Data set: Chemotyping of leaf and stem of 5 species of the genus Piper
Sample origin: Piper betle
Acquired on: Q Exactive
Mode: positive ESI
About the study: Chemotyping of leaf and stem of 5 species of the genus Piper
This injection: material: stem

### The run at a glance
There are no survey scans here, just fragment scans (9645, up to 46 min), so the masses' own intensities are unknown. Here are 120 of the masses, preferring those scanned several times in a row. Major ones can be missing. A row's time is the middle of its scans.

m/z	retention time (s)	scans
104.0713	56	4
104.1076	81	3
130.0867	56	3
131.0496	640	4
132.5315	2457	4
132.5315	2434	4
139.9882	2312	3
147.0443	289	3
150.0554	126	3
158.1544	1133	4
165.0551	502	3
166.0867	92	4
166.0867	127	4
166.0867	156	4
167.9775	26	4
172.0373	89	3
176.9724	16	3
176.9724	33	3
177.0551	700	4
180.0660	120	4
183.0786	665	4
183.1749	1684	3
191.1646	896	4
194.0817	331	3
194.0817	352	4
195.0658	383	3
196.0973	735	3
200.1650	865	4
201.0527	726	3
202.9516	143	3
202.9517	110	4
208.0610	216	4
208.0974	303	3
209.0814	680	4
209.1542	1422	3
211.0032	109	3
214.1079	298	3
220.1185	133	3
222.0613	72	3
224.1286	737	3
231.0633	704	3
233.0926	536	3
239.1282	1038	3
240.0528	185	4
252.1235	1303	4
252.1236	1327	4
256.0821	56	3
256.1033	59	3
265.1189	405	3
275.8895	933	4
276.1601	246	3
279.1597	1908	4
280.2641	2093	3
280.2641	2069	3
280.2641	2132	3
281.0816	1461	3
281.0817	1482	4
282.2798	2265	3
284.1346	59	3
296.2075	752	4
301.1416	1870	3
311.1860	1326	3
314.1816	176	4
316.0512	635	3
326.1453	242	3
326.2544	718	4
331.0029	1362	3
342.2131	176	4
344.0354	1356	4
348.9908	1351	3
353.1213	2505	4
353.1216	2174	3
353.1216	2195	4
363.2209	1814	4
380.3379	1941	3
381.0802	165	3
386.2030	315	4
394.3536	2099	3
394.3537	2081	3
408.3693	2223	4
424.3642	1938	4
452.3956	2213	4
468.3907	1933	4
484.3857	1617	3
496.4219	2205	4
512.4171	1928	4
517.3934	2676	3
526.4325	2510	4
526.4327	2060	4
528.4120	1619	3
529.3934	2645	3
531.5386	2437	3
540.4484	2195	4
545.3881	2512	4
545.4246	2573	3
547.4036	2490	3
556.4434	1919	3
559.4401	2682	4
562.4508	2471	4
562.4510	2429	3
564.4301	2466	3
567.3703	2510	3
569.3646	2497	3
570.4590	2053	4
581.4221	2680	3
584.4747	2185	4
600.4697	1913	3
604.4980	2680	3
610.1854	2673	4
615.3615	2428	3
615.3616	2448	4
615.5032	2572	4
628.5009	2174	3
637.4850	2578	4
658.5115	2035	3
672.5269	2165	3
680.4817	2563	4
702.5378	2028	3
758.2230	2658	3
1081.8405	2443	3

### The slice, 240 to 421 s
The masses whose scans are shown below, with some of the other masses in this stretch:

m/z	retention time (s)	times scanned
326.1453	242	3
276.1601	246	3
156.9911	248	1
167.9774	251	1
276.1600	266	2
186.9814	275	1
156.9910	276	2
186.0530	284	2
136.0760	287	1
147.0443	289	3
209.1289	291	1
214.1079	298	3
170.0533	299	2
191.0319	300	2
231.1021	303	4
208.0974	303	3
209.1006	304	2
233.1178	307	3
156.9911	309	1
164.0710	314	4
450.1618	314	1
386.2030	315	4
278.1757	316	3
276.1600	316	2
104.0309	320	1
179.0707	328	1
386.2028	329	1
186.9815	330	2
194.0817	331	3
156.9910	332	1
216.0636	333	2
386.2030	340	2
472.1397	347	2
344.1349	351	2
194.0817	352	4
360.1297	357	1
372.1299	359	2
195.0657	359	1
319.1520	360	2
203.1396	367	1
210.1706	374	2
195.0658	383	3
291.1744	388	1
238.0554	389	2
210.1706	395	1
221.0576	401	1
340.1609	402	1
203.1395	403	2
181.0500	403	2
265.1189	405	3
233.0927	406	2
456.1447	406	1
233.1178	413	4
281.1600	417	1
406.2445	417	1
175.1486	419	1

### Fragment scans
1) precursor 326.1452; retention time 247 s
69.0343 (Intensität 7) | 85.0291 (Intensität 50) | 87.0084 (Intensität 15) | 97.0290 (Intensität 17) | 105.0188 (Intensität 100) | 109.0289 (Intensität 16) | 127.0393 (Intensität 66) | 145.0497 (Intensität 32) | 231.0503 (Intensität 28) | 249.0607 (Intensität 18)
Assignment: Ion C12H24NO9+, likely [M+NH4]+ of C12H20O9; structure open. Confidence 0.99.
Assigned peaks: 69.0343 = C4H5O+ | 85.0291 = C4H5O2+ | 87.0084 = C3H3O3+ | 97.0290 = C5H5O2+ | 105.0188 = C3H5O4+ | 109.0289 = C6H5O2+ | 127.0393 = C6H7O3+ | 145.0497 = C6H9O4+ | 231.0503 = C9H11O7+ | 249.0607 = C9H13O8+
Possible structures for C12H20O9 [M+NH4]+ (probability): CC(C)OC1OC(COC(=O)CC(=O)O)C(O)C(O)C1O (in silico) 15% | CCCOC1OC(COC(=O)CC(=O)O)C(O)C(O)C1O (in silico) 7% | none of these 78%

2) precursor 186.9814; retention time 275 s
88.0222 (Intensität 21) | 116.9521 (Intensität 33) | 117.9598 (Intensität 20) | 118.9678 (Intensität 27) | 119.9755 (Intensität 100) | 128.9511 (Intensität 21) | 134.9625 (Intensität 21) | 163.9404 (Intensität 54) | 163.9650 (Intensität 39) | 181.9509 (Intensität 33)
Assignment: Likely inorganic or metal-containing ion. Confidence 0.80.

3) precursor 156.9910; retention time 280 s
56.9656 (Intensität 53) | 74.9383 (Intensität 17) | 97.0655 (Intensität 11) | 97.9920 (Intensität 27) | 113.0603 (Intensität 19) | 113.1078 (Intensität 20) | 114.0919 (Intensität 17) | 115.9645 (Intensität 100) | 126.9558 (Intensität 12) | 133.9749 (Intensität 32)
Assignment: No annotation.

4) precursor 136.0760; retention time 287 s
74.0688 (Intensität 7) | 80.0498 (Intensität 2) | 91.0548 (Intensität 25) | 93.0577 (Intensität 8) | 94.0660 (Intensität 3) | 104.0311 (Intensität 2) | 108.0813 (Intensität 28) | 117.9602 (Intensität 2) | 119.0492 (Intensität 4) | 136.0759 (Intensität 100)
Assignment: The ion is C8H10NO+. Confidence 1.00.
Assigned peaks: 80.0498 = C5H6N+ (C3H4O lost) | 91.0548 = C7H7+ (CH3NO lost) | 94.0660 = C6H8N+ (C2H2O lost) | 108.0813 = C7H10N+ (CO lost) | 119.0492 = C8H7O+ (NH3 lost) | 136.0759 = C8H10NO+ precursor

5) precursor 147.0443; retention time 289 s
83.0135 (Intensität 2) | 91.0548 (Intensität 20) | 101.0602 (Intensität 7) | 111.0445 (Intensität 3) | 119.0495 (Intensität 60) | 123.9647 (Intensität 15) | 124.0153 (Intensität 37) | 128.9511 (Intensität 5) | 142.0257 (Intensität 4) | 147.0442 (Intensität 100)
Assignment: The ion is C9H7O2+. Confidence 1.00.
Assigned peaks: 91.0548 = C7H7+ (C2O2 lost) | 119.0495 = C8H7O+ (CO lost) | 147.0442 = C9H7O2+ precursor

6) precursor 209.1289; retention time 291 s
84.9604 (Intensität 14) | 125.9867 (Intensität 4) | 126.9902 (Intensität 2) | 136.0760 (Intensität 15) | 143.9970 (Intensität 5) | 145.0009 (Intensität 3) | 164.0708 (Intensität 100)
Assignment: The ion is C11H17N2O2+. Confidence 0.98.
Assigned peaks: 136.0760 = C8H10NO+ (C3H7NO lost) | 164.0708 = C9H10NO2+ (C2H7N lost)

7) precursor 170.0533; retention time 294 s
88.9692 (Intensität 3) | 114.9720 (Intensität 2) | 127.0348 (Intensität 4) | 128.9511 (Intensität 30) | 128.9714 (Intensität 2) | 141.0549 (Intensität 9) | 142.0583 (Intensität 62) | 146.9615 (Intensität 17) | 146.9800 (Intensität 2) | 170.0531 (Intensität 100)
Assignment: Best ion formula, uncertain: C8H9O4+. The selected precursor is its M+1 isotope peak.

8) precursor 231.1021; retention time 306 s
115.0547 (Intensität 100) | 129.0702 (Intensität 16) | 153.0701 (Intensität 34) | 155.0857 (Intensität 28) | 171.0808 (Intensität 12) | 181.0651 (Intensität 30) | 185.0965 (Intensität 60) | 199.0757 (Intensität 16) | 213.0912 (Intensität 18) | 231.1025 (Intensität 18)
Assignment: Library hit: Kawain; C14H14O3; [M+H]+; COC1=CC(=O)OC(C=Cc2ccccc2)C1.
Assigned peaks: 115.0547 = C9H7+ | 129.0702 = C10H9+ | 153.0701 = C12H9+ (C2H6O3 lost) | 155.0857 = C12H11+ (C2H4O3 lost) | 171.0808 = C12H11O+ (C2H4O2 lost) | 181.0651 = C13H9O+ | 185.0965 = C13H13O+ (CH2O2 lost) | 199.0757 = C13H11O2+ (CH4O lost) | 213.0912 = C14H13O2+ (H2O lost) | 231.1025 = C14H15O3+ precursor

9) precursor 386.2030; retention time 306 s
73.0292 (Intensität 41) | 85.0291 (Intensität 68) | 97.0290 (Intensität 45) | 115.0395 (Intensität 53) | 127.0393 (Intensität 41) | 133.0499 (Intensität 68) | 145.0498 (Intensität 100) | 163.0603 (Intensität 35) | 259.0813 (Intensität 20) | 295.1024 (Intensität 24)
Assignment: Ion C15H32NO10+, likely [M+NH4]+ of C15H28O10; structure open. Confidence 0.98.
Assigned peaks: 73.0292 = C3H5O2+ | 85.0291 = C4H5O2+ | 97.0290 = C5H5O2+ | 115.0395 = C5H7O3+ | 127.0393 = C6H7O3+ | 133.0499 = C5H9O4+ | 145.0498 = C6H9O4+ | 163.0603 = C6H11O5+
Possible structures for C15H28O10 [M+NH4]+ (probability): CCCCOC1OC(COC2OCC(O)C(O)C2O)C(O)C(O)C1O (in silico) 7% | CCC(C)OC1OC(COC2OCC(O)C(O)C2O)C(O)C(O)C1O (in silico) 5% | CC(C)COC1OC(COC2OCC(O)C(O)C2O)C(O)C(O)C1O (in silico) 4% | none of these 84%

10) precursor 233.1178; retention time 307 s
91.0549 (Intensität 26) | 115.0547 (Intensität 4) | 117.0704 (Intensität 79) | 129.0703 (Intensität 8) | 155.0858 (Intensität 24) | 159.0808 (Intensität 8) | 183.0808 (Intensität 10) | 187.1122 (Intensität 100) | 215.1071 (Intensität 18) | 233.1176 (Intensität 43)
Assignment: Putatively Dihydrokavain (C14H16O3, [M+H]+): COC1=CC(=O)OC(CCc2ccccc2)C1.
Assigned peaks: 91.0549 = C7H7+ benzyl/tropylium | 115.0547 = C9H7+ | 117.0704 = C9H9+ | 129.0703 = C10H9+ | 155.0858 = C12H11+ (C2H6O3 lost) | 159.0808 = C11H11O+ (C3H6O2 lost) | 183.0808 = C13H11O+ | 187.1122 = C13H15O+ (CH2O2 lost) | 215.1071 = C14H15O2+ (H2O lost) | 233.1176 = C14H17O3+ precursor

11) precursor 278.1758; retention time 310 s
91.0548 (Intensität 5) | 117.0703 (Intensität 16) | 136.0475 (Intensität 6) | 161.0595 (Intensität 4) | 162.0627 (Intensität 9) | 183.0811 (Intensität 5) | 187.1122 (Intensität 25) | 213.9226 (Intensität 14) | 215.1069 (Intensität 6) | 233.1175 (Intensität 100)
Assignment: The ion is C16H24NO3+. Confidence 0.99.
Assigned peaks: 91.0548 = C7H7+ | 117.0703 = C9H9+ | 183.0811 = C13H11O+ | 187.1122 = C13H15O+ (C3H9NO2 lost) | 215.1069 = C14H15O2+ | 233.1175 = C14H17O3+ (C2H7N lost)

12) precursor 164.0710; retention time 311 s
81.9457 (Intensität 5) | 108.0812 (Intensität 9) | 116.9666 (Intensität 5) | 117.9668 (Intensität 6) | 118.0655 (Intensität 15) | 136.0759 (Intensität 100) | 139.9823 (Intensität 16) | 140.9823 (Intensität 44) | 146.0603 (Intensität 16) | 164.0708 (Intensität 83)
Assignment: The ion is C9H10NO2+. Confidence 1.00.
Assigned peaks: 108.0812 = C7H10N+ (C2O2 lost) | 118.0655 = C8H8N+ (CH2O2 lost) | 136.0759 = C8H10NO+ (CO lost) | 146.0603 = C9H8NO+ (H2O lost) | 164.0708 = C9H10NO2+ precursor

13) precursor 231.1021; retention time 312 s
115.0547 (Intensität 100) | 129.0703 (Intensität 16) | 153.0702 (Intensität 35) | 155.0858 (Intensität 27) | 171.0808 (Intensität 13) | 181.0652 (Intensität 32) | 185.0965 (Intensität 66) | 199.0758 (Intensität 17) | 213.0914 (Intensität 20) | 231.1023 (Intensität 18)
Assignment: Neutral formula C14H14O3 ([M+H]+); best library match Kawain, SMILES COC1=CC(=O)OC(C=Cc2ccccc2)C1.
Assigned peaks: 115.0547 = C9H7+ | 129.0703 = C10H9+ | 153.0702 = C12H9+ (C2H6O3 lost) | 155.0858 = C12H11+ (C2H4O3 lost) | 171.0808 = C12H11O+ (C2H4O2 lost) | 181.0652 = C13H9O+ | 185.0965 = C13H13O+ (CH2O2 lost) | 199.0758 = C13H11O2+ (CH4O lost) | 213.0914 = C14H13O2+ (H2O lost) | 231.1023 = C14H15O3+ precursor

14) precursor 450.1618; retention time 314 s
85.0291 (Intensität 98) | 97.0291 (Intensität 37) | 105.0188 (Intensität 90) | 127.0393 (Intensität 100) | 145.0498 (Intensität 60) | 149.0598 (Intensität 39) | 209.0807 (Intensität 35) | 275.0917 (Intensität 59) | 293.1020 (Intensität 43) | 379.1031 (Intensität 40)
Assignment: Ion C18H28NO12+, likely [M+NH4]+ of C18H24O12; structure open. Confidence 0.99.
Assigned peaks: 85.0291 = C4H5O2+ | 97.0291 = C5H5O2+ | 105.0188 = C3H5O4+ | 127.0393 = C6H7O3+ | 145.0498 = C6H9O4+ | 149.0598 = C9H9O2+ | 209.0807 = C11H13O4+ | 275.0917 = C15H15O5+ | 293.1020 = C15H17O6+ | 379.1031 = C18H19O9+

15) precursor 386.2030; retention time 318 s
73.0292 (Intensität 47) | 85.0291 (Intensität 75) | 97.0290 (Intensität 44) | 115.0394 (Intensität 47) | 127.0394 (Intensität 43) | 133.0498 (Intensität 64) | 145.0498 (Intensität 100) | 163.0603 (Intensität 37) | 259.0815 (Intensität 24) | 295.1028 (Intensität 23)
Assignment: Ion C15H32NO10+, likely [M+NH4]+ of C15H28O10; structure open. Confidence 0.98.
Assigned peaks: 73.0292 = C3H5O2+ | 85.0291 = C4H5O2+ | 97.0290 = C5H5O2+ | 115.0394 = C5H7O3+ | 127.0394 = C6H7O3+ | 133.0498 = C5H9O4+ | 145.0498 = C6H9O4+ | 163.0603 = C6H11O5+
Possible structures for C15H28O10 [M+NH4]+ (probability): CCCCOC1OC(COC2OCC(O)C(O)C2O)C(O)C(O)C1O (in silico) 7% | CCC(C)OC1OC(COC2OCC(O)C(O)C2O)C(O)C(O)C1O (in silico) 5% | CC(C)COC1OC(COC2OCC(O)C(O)C2O)C(O)C(O)C1O (in silico) 4% | none of these 84%

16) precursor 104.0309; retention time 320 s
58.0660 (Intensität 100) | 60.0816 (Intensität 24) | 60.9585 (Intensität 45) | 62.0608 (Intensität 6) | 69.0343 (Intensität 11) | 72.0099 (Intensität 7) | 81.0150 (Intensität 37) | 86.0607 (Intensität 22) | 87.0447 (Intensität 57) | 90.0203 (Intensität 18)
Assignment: No annotation.

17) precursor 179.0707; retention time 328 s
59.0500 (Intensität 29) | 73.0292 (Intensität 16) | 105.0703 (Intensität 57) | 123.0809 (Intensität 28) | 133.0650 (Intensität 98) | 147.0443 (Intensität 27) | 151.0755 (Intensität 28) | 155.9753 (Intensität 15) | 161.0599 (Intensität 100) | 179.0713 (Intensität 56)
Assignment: The ion is C10H11O3+. Confidence 1.00.
Assigned peaks: 59.0500 = C3H7O+ | 73.0292 = C3H5O2+ | 105.0703 = C8H9+ (C2H2O3 lost) | 123.0809 = C8H11O+ (C2O2 lost) | 133.0650 = C9H9O+ (CH2O2 lost) | 147.0443 = C9H7O2+ (CH4O lost) | 151.0755 = C9H11O2+ (CO lost) | 161.0599 = C10H9O2+ (H2O lost) | 179.0713 = C10H11O3+ precursor

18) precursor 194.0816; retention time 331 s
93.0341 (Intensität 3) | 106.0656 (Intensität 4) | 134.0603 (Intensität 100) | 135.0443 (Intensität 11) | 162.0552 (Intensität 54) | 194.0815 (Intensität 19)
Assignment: The ion is C10H12NO3+. Confidence 1.00.
Assigned peaks: 106.0656 = C7H8N+ (C3H4O3 lost) | 134.0603 = C8H8NO+ (C2H4O2 lost) | 135.0443 = C8H7O2+ (C2H5NO lost) | 162.0552 = C9H8NO2+ (CH4O lost) | 194.0815 = C10H12NO3+ precursor

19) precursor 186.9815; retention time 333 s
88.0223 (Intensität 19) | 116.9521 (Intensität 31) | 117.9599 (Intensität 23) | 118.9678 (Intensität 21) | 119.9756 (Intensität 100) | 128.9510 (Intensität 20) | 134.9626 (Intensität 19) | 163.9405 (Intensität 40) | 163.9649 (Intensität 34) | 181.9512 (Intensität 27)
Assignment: Likely inorganic or metal-containing ion. Confidence 0.80.

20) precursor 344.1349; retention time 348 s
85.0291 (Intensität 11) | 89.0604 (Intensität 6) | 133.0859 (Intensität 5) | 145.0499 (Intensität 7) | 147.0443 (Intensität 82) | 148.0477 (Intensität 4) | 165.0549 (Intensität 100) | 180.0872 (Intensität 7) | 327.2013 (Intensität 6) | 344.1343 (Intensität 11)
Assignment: Ion C15H22NO8+, likely [M+NH4]+ of C15H18O8; structure open. Confidence 0.99.
Assigned peaks: 85.0291 = C4H5O2+ | 89.0604 = C4H9O2+ | 133.0859 = C6H13O3+ | 145.0499 = C6H9O4+ | 147.0443 = C9H7O2+ | 165.0549 = C9H9O3+ | 180.0872 = C6H14NO5+ | 344.1343 = C15H22NO8+ precursor

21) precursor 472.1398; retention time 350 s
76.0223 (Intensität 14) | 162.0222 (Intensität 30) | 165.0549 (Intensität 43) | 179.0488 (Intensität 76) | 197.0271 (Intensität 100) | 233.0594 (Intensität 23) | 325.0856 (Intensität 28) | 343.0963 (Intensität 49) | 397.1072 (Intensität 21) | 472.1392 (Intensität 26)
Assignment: Ion C19H26N3O9S+, likely [M+H]+ of C19H25N3O9S; structure open. Confidence 0.99. Class: Carboxylic acids and derivatives.
Assigned peaks: 76.0223 = C2H6NS+ | 162.0222 = C5H8NO3S+ | 165.0549 = C9H9O3+ | 197.0271 = C9H9O3S+ | 325.0856 = C14H17N2O5S+ | 343.0963 = C14H19N2O6S+ | 397.1072 = C17H21N2O7S+ (C2H5NO2 lost) | 472.1392 = C19H26N3O9S+ precursor

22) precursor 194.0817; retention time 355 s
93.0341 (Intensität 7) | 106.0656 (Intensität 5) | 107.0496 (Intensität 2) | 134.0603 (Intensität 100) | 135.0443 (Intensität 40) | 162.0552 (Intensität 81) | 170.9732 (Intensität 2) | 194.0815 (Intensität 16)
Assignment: The ion is C10H12NO3+. Confidence 1.00.
Assigned peaks: 93.0341 = C6H5O+ | 106.0656 = C7H8N+ (C3H4O3 lost) | 134.0603 = C8H8NO+ (C2H4O2 lost) | 135.0443 = C8H7O2+ (C2H5NO lost) | 162.0552 = C9H8NO2+ (CH4O lost) | 194.0815 = C10H12NO3+ precursor

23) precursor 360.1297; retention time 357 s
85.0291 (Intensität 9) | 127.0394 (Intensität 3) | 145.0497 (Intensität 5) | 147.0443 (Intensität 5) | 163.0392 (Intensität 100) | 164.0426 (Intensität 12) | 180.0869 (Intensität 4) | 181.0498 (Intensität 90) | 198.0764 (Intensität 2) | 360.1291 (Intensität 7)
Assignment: The ion is C15H22NO9+. Confidence 1.00.
Assigned peaks: 85.0291 = C4H5O2+ | 145.0497 = C6H9O4+ | 147.0443 = C9H7O2+ | 163.0392 = C9H7O3+ | 180.0869 = C6H14NO5+ | 181.0498 = C9H9O4+ | 360.1291 = C15H22NO9+ precursor

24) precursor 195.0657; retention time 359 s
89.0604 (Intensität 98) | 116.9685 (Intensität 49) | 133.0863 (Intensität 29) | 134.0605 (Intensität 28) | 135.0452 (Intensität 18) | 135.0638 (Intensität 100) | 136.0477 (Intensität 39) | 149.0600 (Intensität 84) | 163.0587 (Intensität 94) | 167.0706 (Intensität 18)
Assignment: Best ion formula, uncertain: C10H11O4+.

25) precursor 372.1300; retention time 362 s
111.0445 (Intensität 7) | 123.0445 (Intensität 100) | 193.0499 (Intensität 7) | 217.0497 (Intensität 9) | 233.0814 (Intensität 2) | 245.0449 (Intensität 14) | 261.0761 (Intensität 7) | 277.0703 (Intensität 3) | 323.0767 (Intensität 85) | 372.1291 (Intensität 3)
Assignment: Ion C16H22NO9+, likely [M+NH4]+ of C16H18O9; structure open. Confidence 0.87.
Assigned peaks: 111.0445 = C6H7O2+ | 123.0445 = C7H7O2+ | 193.0499 = C10H9O4+ | 245.0449 = C13H9O5+ | 261.0761 = C14H13O5+ | 323.0767 = C15H15O8+ | 372.1291 = C16H22NO9+ precursor

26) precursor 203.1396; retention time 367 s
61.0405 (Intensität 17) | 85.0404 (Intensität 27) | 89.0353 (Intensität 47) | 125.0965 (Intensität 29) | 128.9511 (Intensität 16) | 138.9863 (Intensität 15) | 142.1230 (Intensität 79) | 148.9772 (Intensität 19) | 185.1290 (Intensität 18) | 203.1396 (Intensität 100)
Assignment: Ion C9H19N2O3+, likely [M+H]+ of C9H18N2O3; structure open. Confidence 0.83.
Assigned peaks: 85.0404 = C3H5N2O+ | 89.0353 = C2H5N2O2+ | 125.0965 = C8H13O+ (CH6N2O2 lost) | 142.1230 = C8H16NO+ (CH3NO2 lost) | 185.1290 = C9H17N2O2+ (H2O lost) | 203.1396 = C9H19N2O3+ precursor

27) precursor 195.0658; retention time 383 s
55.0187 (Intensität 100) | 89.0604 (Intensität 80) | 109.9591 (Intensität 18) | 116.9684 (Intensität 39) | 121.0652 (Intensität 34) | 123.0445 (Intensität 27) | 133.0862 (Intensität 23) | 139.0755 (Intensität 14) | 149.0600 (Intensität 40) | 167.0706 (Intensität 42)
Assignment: Ion C10H11O4+, likely [M+H]+ of C10H10O4; structure open. Confidence 0.97.
Assigned peaks: 55.0187 = C3H3O+ | 121.0652 = C8H9O+ (C2H2O3 lost) | 123.0445 = C7H7O2+ (C3H4O2 lost) | 139.0755 = C8H11O2+ (C2O2 lost) | 149.0600 = C9H9O2+ (CH2O2 lost) | 167.0706 = C9H11O3+ (CO lost)

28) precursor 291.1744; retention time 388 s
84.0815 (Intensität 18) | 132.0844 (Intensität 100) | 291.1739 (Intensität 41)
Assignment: Ion C13H27N2O3S+, likely [M+H]+ of C13H26N2O3S; structure open. Confidence 0.99.
Assigned peaks: 84.0815 = C5H10N+ | 132.0844 = C6H14NS+ | 291.1739 = C13H27N2O3S+ precursor

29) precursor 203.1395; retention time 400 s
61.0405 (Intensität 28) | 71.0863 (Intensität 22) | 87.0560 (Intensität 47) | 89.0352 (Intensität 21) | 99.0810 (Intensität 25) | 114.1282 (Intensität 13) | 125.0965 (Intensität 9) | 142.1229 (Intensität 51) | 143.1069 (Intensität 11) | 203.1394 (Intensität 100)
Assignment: The ion is C9H19N2O3+. Confidence 1.00.
Assigned peaks: 71.0863 = C5H11+ | 87.0560 = C3H7N2O+ | 89.0352 = C2H5N2O2+ | 99.0810 = C6H11O+ | 114.1282 = C7H16N+ (C2H3NO3 lost) | 125.0965 = C8H13O+ (CH6N2O2 lost) | 142.1229 = C8H16NO+ (CH3NO2 lost) | 143.1069 = C8H15O2+ (CH4N2O lost) | 203.1394 = C9H19N2O3+ precursor

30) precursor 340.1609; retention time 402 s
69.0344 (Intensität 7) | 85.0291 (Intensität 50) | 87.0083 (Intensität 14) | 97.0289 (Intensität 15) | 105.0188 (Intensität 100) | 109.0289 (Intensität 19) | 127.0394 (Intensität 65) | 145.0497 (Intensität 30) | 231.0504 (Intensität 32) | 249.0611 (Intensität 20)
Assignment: Ion C13H26NO9+, likely [M+NH4]+ of C13H22O9; structure open. Confidence 0.99.
Assigned peaks: 69.0344 = C4H5O+ | 85.0291 = C4H5O2+ | 87.0083 = C3H3O3+ | 97.0289 = C5H5O2+ | 105.0188 = C3H5O4+ | 109.0289 = C6H5O2+ | 127.0394 = C6H7O3+ | 145.0497 = C6H9O4+
Possible structures for C13H22O9 [M+NH4]+ (probability): CCCCOC1OC(COC(=O)CC(=O)O)C(O)C(O)C1O (in silico) 11% | CC(C)COC1OC(COC(=O)CC(=O)O)C(O)C(O)C1O (in silico) 3% | none of these 86%

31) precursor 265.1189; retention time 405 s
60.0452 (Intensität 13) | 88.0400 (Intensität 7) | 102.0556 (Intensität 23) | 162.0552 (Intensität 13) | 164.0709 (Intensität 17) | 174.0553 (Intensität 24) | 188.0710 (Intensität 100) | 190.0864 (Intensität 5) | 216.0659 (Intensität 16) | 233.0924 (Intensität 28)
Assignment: Ion C13H17N2O4+, likely [M+H]+ of C13H16N2O4; structure open. Confidence 0.91.
Assigned peaks: 60.0452 = C2H6NO+ | 88.0400 = C3H6NO2+ | 102.0556 = C4H8NO2+ | 162.0552 = C9H8NO2+ | 164.0709 = C9H10NO2+ | 174.0553 = C10H8NO2+ (C3H9NO2 lost) | 188.0710 = C11H10NO2+ (C2H7NO2 lost) | 190.0864 = C11H12NO2+ (C2H5NO2 lost) | 216.0659 = C12H10NO3+ | 233.0924 = C12H13N2O3+ (CH4O lost)

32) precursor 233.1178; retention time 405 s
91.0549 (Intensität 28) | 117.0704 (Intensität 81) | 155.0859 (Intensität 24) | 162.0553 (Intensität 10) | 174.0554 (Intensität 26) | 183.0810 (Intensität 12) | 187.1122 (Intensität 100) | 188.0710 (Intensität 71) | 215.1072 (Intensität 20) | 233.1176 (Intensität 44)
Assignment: [M+H]+ of C14H16O3; best candidate, uncertain: Dihydrokavain, COC1=CC(=O)OC(CCc2ccccc2)C1. Confidence 0.62.
Assigned peaks: 91.0549 = C7H7+ | 117.0704 = C9H9+ | 155.0859 = C12H11+ (C2H6O3 lost) | 183.0810 = C13H11O+ | 187.1122 = C13H15O+ (CH2O2 lost) | 215.1072 = C14H15O2+ (H2O lost) | 233.1176 = C14H17O3+ precursor
Possible structures for C14H16O3 [M+H]+ (probability): Dihydrokavain, COC1=CC(=O)OC(CCc2ccccc2)C1 62% | 3-methoxy-2-(3-phenylpropyl)-2H-furan-5-one, COC1=CC(=O)OC1CCCc1ccccc1 3% | COC1=CC(=O)C(Cc2ccccc2)C(O)C1 (in silico) 3% | none of these 32%

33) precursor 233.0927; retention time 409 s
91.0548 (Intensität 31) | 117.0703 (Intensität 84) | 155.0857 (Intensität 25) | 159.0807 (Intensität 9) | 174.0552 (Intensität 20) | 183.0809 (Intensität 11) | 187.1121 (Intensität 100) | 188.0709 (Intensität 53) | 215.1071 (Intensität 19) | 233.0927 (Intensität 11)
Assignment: Best ion formula, uncertain: C12H13N2O3+. Confidence 0.59.
Assigned peaks: 91.0548 = C7H7+ | 117.0703 = C9H9+ | 159.0807 = C11H11O+ (CH2N2O2 lost) | 174.0552 = C10H8NO2+ (C2H5NO lost) | 188.0709 = C11H10NO2+ (CH3NO lost) | 233.0927 = C12H13N2O3+ precursor

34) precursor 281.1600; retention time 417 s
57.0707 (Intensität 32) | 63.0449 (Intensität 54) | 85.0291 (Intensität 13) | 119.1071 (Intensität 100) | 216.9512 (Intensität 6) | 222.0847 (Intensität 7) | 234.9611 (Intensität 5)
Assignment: Ion C12H25O7+, likely [M+H]+ of C12H24O7; structure open. Confidence 0.98. Class: Organooxygen compounds.
Assigned peaks: 57.0707 = C4H9+ | 63.0449 = C2H7O2+ | 85.0291 = C4H5O2+ | 119.1071 = C6H15O2+
Possible structures for C12H24O7 [M+H]+ (probability): 2-(2-butoxyethoxy)-6-(hydroxymethyl)oxane-3,4,5-triol, CCCCOCCOC1OC(CO)C(O)C(O)C1O (in silico) 22% | none of these 78%

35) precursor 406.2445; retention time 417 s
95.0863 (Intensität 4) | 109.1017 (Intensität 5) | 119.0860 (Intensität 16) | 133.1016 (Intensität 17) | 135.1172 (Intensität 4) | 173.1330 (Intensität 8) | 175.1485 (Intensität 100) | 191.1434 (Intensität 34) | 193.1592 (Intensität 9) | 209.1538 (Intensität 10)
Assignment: Ion C19H36NO8+, likely [M+NH4]+ of C19H32O8; structure open. Confidence 0.98.
Assigned peaks: 109.1017 = C8H13+ | 119.0860 = C9H11+ | 133.1016 = C10H13+ | 173.1330 = C13H17+ | 175.1485 = C13H19+ | 191.1434 = C13H19O+ | 193.1592 = C13H21O+ | 209.1538 = C13H21O2+

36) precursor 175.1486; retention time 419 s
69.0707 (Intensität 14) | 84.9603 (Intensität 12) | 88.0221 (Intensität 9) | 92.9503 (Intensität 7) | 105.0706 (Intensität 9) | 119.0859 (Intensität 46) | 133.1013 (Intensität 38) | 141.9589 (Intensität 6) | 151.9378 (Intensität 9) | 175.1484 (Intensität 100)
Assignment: The ion is C13H19+. Confidence 1.00.
Assigned peaks: 69.0707 = C5H9+ | 105.0706 = C8H9+ (C5H10 lost) | 119.0859 = C9H11+ (C4H8 lost) | 133.1013 = C10H13+ (C3H6 lost) | 175.1484 = C13H19+ precursor

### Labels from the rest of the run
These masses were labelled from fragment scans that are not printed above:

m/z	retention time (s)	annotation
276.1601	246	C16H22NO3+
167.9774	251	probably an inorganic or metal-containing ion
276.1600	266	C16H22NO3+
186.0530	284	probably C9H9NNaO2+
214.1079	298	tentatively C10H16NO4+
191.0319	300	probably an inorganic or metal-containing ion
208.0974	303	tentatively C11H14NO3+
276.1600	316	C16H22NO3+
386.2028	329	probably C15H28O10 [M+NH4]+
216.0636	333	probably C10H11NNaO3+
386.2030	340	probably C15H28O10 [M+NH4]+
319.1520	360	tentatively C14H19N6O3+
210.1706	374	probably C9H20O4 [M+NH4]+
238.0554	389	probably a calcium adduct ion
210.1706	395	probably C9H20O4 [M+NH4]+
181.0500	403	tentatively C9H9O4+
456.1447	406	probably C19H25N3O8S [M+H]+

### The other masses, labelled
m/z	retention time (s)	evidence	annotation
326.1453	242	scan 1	probably C12H20O9 [M+NH4]+
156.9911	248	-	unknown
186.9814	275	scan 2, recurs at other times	probably an inorganic or metal-containing ion (perhaps background, or a peak's tail)
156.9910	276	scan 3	unknown
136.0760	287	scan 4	C8H10NO+
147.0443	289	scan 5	C9H7O2+
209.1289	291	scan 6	C11H17N2O2+
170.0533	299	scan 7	perhaps an isotope peak of C8H9O4+
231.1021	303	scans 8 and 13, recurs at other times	putatively Kawain, C14H14O3 [M+H]+ (perhaps background, or a peak's tail)
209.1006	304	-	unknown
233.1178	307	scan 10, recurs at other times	putatively Dihydrokavain, C14H16O3 [M+H]+ (perhaps background, or a peak's tail)
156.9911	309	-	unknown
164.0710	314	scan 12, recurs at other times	C9H10NO2+ (perhaps background, or a peak's tail)
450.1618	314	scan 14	probably C18H24O12 [M+NH4]+
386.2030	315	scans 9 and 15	probably C15H28O10 [M+NH4]+
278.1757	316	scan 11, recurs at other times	C16H24NO3+ (perhaps background, or a peak's tail)
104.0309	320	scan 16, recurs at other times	unknown (perhaps background, or a peak's tail)
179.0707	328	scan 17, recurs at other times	C10H11O3+ (perhaps background, or a peak's tail)
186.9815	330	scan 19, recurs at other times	probably an inorganic or metal-containing ion (perhaps background, or a peak's tail)
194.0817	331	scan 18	C10H12NO3+
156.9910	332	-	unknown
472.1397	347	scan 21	probably C19H25N3O9S [M+H]+
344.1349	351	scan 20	probably C15H18O8 [M+NH4]+
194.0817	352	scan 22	C10H12NO3+
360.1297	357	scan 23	C15H22NO9+
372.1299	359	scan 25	probably C16H18O9 [M+NH4]+
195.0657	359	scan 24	tentatively C10H11O4+
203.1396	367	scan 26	probably C9H18N2O3 [M+H]+
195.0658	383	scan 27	probably C10H10O4 [M+H]+
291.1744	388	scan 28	probably C13H26N2O3S [M+H]+
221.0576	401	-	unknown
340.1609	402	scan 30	probably C13H22O9 [M+NH4]+
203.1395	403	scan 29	C9H19N2O3+
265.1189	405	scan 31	probably C13H16N2O4 [M+H]+
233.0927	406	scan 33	tentatively C12H13N2O3+
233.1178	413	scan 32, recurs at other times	tentatively Dihydrokavain, C14H16O3 [M+H]+ (perhaps background, or a peak's tail)
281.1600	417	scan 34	probably C12H24O7 [M+H]+
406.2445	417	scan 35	probably C19H32O8 [M+NH4]+
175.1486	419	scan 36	C13H19+